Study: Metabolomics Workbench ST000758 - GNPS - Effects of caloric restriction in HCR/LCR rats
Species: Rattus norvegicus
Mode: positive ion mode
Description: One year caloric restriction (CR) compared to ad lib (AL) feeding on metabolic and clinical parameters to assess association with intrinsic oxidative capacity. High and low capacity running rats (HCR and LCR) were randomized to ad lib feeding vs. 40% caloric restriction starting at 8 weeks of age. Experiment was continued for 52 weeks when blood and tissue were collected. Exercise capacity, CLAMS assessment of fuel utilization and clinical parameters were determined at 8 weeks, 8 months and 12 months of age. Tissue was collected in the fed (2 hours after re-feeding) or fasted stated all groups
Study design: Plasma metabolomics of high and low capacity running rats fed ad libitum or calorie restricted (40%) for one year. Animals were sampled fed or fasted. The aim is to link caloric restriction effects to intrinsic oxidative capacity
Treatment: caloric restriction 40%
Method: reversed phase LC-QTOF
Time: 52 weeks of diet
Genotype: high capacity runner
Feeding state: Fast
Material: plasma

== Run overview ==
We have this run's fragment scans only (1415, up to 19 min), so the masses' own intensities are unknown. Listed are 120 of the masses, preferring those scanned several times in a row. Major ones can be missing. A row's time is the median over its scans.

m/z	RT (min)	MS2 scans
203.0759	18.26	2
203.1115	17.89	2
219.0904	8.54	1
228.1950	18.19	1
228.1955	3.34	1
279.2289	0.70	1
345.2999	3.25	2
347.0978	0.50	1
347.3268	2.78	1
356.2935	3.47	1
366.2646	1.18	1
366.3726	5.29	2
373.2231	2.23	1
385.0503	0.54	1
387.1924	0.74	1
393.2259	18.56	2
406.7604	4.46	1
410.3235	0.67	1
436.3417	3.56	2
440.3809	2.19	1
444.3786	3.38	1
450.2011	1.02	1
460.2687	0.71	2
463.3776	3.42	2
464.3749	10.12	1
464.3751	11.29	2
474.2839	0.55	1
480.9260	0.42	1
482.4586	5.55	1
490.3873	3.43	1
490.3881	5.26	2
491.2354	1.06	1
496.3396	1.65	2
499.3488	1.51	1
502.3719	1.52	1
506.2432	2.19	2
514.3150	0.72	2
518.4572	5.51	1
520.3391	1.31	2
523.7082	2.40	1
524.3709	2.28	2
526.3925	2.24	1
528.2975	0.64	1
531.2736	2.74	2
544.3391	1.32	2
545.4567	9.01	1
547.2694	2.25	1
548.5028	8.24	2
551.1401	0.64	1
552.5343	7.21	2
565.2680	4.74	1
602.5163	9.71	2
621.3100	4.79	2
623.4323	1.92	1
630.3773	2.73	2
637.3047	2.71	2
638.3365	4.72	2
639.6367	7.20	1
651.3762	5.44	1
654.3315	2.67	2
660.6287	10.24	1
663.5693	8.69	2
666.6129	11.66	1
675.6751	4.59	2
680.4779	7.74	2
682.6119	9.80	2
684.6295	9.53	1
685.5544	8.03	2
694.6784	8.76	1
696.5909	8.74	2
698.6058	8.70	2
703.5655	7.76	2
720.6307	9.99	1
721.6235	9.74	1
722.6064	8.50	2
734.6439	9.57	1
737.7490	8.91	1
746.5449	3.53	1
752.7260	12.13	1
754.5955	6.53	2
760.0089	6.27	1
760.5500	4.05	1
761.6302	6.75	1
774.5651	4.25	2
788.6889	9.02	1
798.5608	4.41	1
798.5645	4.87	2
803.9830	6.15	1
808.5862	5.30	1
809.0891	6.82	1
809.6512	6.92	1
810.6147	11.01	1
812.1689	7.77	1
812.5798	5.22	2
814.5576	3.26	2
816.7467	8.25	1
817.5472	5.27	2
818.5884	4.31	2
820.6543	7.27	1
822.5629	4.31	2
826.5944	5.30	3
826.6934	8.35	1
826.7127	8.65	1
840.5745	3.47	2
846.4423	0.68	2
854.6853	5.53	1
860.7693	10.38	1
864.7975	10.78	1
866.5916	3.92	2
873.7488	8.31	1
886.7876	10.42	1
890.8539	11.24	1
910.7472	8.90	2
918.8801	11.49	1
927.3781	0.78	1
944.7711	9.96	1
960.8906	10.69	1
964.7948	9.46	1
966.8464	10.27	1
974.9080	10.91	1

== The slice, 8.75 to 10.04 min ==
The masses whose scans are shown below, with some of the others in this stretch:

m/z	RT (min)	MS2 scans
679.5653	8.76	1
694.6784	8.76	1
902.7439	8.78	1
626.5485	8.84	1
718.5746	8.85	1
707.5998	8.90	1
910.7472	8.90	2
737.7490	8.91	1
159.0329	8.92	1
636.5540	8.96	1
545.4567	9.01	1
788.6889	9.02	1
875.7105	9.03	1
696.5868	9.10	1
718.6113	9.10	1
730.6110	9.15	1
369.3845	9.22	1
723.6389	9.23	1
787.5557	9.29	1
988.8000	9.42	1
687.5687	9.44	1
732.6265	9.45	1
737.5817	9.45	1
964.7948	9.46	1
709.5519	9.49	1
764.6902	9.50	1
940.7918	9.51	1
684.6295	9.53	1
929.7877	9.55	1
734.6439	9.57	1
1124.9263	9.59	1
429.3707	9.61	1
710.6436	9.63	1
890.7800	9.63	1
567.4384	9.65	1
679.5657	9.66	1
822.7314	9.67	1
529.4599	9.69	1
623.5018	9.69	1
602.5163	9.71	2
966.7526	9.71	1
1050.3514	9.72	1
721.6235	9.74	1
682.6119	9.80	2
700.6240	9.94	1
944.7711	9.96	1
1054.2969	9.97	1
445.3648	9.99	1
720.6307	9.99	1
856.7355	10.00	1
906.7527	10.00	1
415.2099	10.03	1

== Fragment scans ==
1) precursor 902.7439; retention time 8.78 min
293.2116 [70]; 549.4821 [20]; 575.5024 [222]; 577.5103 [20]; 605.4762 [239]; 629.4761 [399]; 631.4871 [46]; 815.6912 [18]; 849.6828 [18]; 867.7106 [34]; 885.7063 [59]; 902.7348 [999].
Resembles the [M+NH4]+ spectrum of TG 50:4;O2 (m/z 876.7287); the precursor differs by +C2H2. (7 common, 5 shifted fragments) So [M+NH4]+ of C55H96O8. Treat the relationship as a lead only.
Peaks:
- 293.2116: C18H29O3+
- 575.5024: C37H67O4+
- 605.4762: C37H65O6+
- 629.4761: C39H65O6+
- 902.7348: C55H100NO8+ precursor

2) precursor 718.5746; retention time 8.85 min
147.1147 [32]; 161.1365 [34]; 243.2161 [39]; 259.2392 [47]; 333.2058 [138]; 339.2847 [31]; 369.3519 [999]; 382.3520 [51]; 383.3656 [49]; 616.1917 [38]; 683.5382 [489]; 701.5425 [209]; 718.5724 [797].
Composition C45H77NNaO4+; not identified further. This ion alone may not settle the call.

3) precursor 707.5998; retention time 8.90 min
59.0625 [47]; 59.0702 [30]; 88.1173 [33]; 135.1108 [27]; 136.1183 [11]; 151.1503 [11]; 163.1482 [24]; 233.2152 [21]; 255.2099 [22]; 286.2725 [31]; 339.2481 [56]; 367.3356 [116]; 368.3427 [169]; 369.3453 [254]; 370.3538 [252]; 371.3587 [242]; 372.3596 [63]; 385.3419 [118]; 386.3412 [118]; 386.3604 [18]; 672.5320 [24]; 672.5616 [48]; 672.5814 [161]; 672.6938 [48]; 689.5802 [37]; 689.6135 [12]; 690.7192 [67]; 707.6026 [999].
Losses from the precursor: H2O + NH3 to 672.5616. By mass alone: 163.1482 C12H19+.

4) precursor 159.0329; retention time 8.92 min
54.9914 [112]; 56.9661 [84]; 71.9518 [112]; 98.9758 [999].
Likely inorganic or metal-containing ion.

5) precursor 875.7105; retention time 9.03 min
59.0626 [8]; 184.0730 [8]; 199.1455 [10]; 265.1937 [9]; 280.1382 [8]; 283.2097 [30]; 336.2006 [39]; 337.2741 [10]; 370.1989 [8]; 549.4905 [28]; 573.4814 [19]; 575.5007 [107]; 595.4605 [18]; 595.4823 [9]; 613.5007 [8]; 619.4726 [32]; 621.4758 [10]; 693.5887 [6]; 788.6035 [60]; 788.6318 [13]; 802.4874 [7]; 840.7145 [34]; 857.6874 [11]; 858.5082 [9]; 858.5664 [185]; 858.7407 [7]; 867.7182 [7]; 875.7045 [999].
Composition C55H96NaO6+; not identified further. This ion alone may not settle the call.

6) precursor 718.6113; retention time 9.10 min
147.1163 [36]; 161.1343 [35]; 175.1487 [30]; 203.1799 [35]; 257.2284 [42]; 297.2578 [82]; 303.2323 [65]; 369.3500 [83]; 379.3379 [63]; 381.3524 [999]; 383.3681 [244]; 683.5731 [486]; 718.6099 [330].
C48H80NO3+; most likely C48H76O3 as [M+NH4]+. No structure assigned. Likely class: Steroids and steroid derivatives.
Peaks:
- 257.2284: C19H29+
- 297.2578: C22H33+
- 303.2323: C20H31O2+
- 369.3500: C27H45+
- 379.3379: C28H43+
- 381.3524: C28H45+
- 383.3681: C28H47+
- 683.5731: C48H75O2+ loss of H2O + NH3
- 718.6099: C48H80NO3+ precursor

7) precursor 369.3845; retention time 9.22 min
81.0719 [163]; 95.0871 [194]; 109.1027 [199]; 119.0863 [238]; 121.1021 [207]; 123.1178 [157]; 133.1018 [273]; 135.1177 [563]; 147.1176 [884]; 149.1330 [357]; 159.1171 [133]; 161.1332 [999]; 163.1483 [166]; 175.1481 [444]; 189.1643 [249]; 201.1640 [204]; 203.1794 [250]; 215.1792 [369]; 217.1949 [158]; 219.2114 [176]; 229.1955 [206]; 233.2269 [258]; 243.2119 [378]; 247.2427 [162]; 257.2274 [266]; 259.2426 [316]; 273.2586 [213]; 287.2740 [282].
Formula candidates: C23H49N2O+ 0.28. By mass alone: 163.1483 C12H19+, 161.1332 C12H17+, 159.1171 C12H15+, 149.1330 C11H17+, 147.1176 C11H15+, 135.1177 C10H15+, 133.1018 C10H13+, 123.1178 C9H15+, 121.1021 C9H13+, 119.0863 C9H11+.

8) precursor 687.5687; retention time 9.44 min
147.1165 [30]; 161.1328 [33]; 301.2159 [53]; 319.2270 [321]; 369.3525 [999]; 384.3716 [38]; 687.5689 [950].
Composition C47H75O3+; not identified further. This ion alone may not settle the call.
Peaks:
- 301.2159: C20H29O2+
- 319.2270: C20H31O3+
- 369.3525: C27H45+
- 687.5689: C47H75O3+ precursor

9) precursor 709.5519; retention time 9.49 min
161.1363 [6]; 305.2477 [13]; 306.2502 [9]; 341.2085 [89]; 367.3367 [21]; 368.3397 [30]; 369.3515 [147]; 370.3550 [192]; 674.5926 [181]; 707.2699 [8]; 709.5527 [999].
Likely the lipid CE 20:5;O (C47H74O3, [M+Na]+). This ion alone may not settle the call.
Peaks:
- 305.2477: C20H33O2+
- 341.2085: C20H30NaO3+
- 367.3367: C27H43+
- 709.5527: C47H74NaO3+ precursor

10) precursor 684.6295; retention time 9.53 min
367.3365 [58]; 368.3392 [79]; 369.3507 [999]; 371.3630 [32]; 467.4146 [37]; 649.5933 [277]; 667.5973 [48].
[M+NH4]+ of CE 18:1;O, C45H78O3.
Peaks:
- 367.3365: C27H43+
- 369.3507: C27H45+
- 649.5933: C45H77O2+ loss of H2O + NH3

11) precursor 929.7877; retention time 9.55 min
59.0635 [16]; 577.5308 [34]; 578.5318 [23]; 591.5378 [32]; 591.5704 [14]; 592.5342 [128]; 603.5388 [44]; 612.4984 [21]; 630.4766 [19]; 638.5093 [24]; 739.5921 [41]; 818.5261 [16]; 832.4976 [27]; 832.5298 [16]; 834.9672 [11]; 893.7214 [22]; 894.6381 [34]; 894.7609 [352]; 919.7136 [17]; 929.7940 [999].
Composition C57H105N2O7+; not identified further. This ion alone may not settle the call.
Peaks:
- 578.5318: C40H68NO+
- 603.5388: C39H71O4+
- 612.4984: C39H66NO4+
- 630.4766: C38H64NO6+
- 894.7609: C57H100NO6+ loss of H2O + NH3
- 929.7940: C57H105N2O7+ precursor

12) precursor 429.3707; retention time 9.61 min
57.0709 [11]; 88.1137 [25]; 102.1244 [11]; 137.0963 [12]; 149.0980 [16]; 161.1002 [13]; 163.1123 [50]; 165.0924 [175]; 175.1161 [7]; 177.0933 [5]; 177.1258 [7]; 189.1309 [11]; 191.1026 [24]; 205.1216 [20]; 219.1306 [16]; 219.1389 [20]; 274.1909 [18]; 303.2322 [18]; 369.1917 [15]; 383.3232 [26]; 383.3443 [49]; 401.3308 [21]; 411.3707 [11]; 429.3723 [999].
Composition C29H49O2+; not identified further.
Peaks:
- 57.0709: C4H9+
- 137.0963: C9H13O+
- 163.1123: C11H15O+
- 165.0924: C10H13O2+
- 205.1216: C13H17O2+
- 219.1389: C14H19O2+
- 303.2322: C20H31O2+ loss of C9H18
- 429.3723: C29H49O2+ precursor

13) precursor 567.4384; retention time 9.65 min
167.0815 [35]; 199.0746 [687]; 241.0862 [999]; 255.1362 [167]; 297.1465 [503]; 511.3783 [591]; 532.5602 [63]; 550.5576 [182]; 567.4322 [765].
Formula candidates: C30H64O7P+ 0.60. If right, neutral C30H63O7P, [M+H]+. Assuming C30H64O7P+: fragments: 511.3783 C26H56O7P+, 255.1362 C10H24O5P+. Losses from the precursor: C4H8 to 511.3783.

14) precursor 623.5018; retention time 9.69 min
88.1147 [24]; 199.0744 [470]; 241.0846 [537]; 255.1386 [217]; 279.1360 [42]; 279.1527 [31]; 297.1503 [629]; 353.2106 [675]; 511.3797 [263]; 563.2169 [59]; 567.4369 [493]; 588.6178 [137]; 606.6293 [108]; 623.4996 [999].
Composition C41H67O4+; not identified further.
Peaks:
- 199.0744: C13H11O2+
- 241.0846: C15H13O3+
- 255.1386: C17H19O2+
- 297.1503: C19H21O3+
- 353.2106: C23H29O3+
- 511.3797: C33H51O4+ loss of C8H16
- 623.4996: C41H67O4+ precursor

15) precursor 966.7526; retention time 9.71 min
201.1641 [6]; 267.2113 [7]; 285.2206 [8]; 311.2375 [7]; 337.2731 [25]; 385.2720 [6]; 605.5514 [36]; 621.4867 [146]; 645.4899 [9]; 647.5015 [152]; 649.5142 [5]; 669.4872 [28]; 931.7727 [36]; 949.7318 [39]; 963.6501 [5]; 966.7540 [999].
[M+NH4]+ of TG 60:13, C63H96O6 (rule-based lipid annotation).
Peaks:
- 201.1641: C15H21+
- 267.2113: C20H27+
- 285.2206: C20H29O+
- 311.2375: C22H31O+
- 337.2731: C21H37O3+
- 605.5514: C39H73O4+
- 621.4867: C41H65O4+
- 645.4899: C43H65O4+
- 647.5015: C43H67O4+
- 669.4872: C45H65O4+
- 949.7318: C63H97O6+ loss of NH3
- 966.7540: C63H100NO6+ precursor

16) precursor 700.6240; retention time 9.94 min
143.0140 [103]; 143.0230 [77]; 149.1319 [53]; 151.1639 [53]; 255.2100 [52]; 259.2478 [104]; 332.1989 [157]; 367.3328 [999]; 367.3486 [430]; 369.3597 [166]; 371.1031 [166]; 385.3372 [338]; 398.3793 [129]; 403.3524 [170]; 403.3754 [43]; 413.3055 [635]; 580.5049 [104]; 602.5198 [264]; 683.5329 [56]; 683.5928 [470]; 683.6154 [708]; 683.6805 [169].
Best ion formula, uncertain: C45H82NO4+. This ion alone may not settle the call.

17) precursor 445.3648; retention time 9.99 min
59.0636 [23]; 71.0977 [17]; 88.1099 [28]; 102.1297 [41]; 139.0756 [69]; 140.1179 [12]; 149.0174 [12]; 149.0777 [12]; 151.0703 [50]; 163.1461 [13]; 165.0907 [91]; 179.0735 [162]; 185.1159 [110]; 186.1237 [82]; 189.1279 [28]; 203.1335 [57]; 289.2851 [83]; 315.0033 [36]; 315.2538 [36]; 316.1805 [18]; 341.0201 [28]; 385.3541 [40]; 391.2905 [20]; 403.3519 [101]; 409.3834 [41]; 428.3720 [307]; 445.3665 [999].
Best ion formula, uncertain: C29H49O3+. This scan alone may not settle the call.

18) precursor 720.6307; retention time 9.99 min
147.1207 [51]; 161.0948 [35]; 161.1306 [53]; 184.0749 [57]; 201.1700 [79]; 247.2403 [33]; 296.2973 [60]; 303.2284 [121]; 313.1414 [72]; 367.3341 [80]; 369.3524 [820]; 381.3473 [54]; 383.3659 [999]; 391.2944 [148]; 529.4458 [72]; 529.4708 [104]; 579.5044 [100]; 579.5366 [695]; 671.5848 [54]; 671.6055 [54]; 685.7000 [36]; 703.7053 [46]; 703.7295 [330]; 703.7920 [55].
Best ion formula, uncertain: C48H82NO3+. Likely class: Steroids and steroid derivatives. This scan alone may not settle the call.
Peaks:
- 184.0749: C12H10NO+
- 367.3341: C27H43+
- 369.3524: C27H45+
- 383.3659: C28H47+
- 579.5044: C39H65NO2+•
- 579.5366: C40H69NO+•

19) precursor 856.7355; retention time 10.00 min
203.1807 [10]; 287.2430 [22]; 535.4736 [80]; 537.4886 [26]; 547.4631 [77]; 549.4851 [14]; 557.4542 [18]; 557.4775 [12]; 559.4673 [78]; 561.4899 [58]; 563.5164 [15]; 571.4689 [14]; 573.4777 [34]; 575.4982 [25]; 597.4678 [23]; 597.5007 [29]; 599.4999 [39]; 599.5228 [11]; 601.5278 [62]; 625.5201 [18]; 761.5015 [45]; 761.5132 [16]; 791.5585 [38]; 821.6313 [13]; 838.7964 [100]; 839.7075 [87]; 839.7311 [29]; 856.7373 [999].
Best ion formula, uncertain: C54H98NO6+. Likely class: Glycerolipids.
Peaks:
- 203.1807: C15H23+
- 535.4736: C34H63O4+
- 537.4886: C34H65O4+
- 547.4631: C34H61NO4+•
- 549.4851: C35H65O4+
- 557.4542: C36H61O4+
- 557.4775: C33H65O6+
- 561.4899: C36H65O4+
- 563.5164: C40H67O+
- 571.4689: C37H63O4+
- 573.4777: C36H63NO4+•
- 599.4999: C39H67O4+
- 599.5228: C36H71O6+
- 625.5201: C41H69O4+
- 839.7075: C54H95O6+ loss of NH3
- 839.7311: C54H97NO5+•
- 856.7373: C54H98NO6+ precursor

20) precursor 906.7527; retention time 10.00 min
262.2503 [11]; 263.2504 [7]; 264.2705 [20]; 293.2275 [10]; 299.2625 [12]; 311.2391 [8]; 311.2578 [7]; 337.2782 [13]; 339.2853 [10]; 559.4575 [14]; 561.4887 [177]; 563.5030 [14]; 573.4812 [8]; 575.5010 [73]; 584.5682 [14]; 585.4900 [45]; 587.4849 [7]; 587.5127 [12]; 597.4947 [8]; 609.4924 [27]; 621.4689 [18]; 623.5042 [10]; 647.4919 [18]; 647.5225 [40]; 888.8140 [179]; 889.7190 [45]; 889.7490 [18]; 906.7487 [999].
Composition C58H100NO6+; not identified further. Likely class: Glycerolipids.
Peaks:
- 264.2705: C18H34N+
- 293.2275: C22H29+
- 311.2391: C22H31O+
- 561.4887: C36H65O4+
- 563.5030: C36H67O4+
- 575.5010: C37H67O4+
- 585.4900: C38H65O4+
- 587.4849: C41H63O2+
- 609.4924: C40H65O4+
- 623.5042: C41H67O4+
- 647.4919: C42H65NO4+•
- 647.5225: C40H71O6+
- 906.7487: C58H100NO6+ precursor

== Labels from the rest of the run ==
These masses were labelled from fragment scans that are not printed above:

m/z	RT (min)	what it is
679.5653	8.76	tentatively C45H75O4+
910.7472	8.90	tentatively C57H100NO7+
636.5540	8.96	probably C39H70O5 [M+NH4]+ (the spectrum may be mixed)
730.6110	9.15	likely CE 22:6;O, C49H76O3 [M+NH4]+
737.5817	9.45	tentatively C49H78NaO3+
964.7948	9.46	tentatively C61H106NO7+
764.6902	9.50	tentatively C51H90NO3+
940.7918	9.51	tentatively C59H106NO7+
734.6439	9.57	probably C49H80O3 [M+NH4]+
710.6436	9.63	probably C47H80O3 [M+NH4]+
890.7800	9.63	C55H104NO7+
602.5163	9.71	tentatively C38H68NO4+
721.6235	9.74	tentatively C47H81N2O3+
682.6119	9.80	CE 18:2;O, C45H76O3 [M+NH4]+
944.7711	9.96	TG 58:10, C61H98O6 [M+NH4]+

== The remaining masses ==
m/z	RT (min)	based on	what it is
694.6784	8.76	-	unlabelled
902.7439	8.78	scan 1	probably C55H96O8 [M+NH4]+
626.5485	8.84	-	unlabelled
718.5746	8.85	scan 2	probably C45H77NNaO4+
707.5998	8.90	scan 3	unlabelled
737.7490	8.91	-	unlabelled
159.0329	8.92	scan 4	probably an inorganic or metal-containing ion
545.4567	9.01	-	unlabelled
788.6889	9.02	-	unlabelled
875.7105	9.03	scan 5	probably C55H96NaO6+
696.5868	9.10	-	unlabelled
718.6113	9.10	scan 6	probably C48H76O3 [M+NH4]+
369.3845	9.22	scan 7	unlabelled
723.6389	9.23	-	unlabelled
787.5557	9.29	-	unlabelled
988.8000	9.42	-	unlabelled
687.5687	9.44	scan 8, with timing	probably [M+H]+ of the molecule that gives 709.5519 (likely CE 20:5;O)
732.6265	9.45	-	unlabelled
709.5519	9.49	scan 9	likely CE 20:5;O, C47H74O3 [M+Na]+
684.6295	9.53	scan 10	CE 18:1;O, C45H78O3 [M+NH4]+
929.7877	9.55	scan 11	probably C57H105N2O7+
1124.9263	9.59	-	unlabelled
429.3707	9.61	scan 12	C29H49O2+
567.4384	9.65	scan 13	unlabelled
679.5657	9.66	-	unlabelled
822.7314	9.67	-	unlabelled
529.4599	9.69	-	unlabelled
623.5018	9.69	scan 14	C41H67O4+
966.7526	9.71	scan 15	TG 60:13, C63H96O6 [M+NH4]+
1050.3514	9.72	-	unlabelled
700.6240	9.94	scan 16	tentatively C45H82NO4+
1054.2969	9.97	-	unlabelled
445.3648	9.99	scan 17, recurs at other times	tentatively C29H49O3+ (perhaps background, or a peak's tail)
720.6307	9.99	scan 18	tentatively C48H82NO3+
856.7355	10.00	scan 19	tentatively C54H98NO6+
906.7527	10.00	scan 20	C58H100NO6+
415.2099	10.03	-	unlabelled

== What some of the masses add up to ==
- At 9.49 min, 2 masses probably come from one molecule, likely CE 20:5;O (C47H74O3): 709.5519 [M+Na]+ and 687.5687 [M+H]+.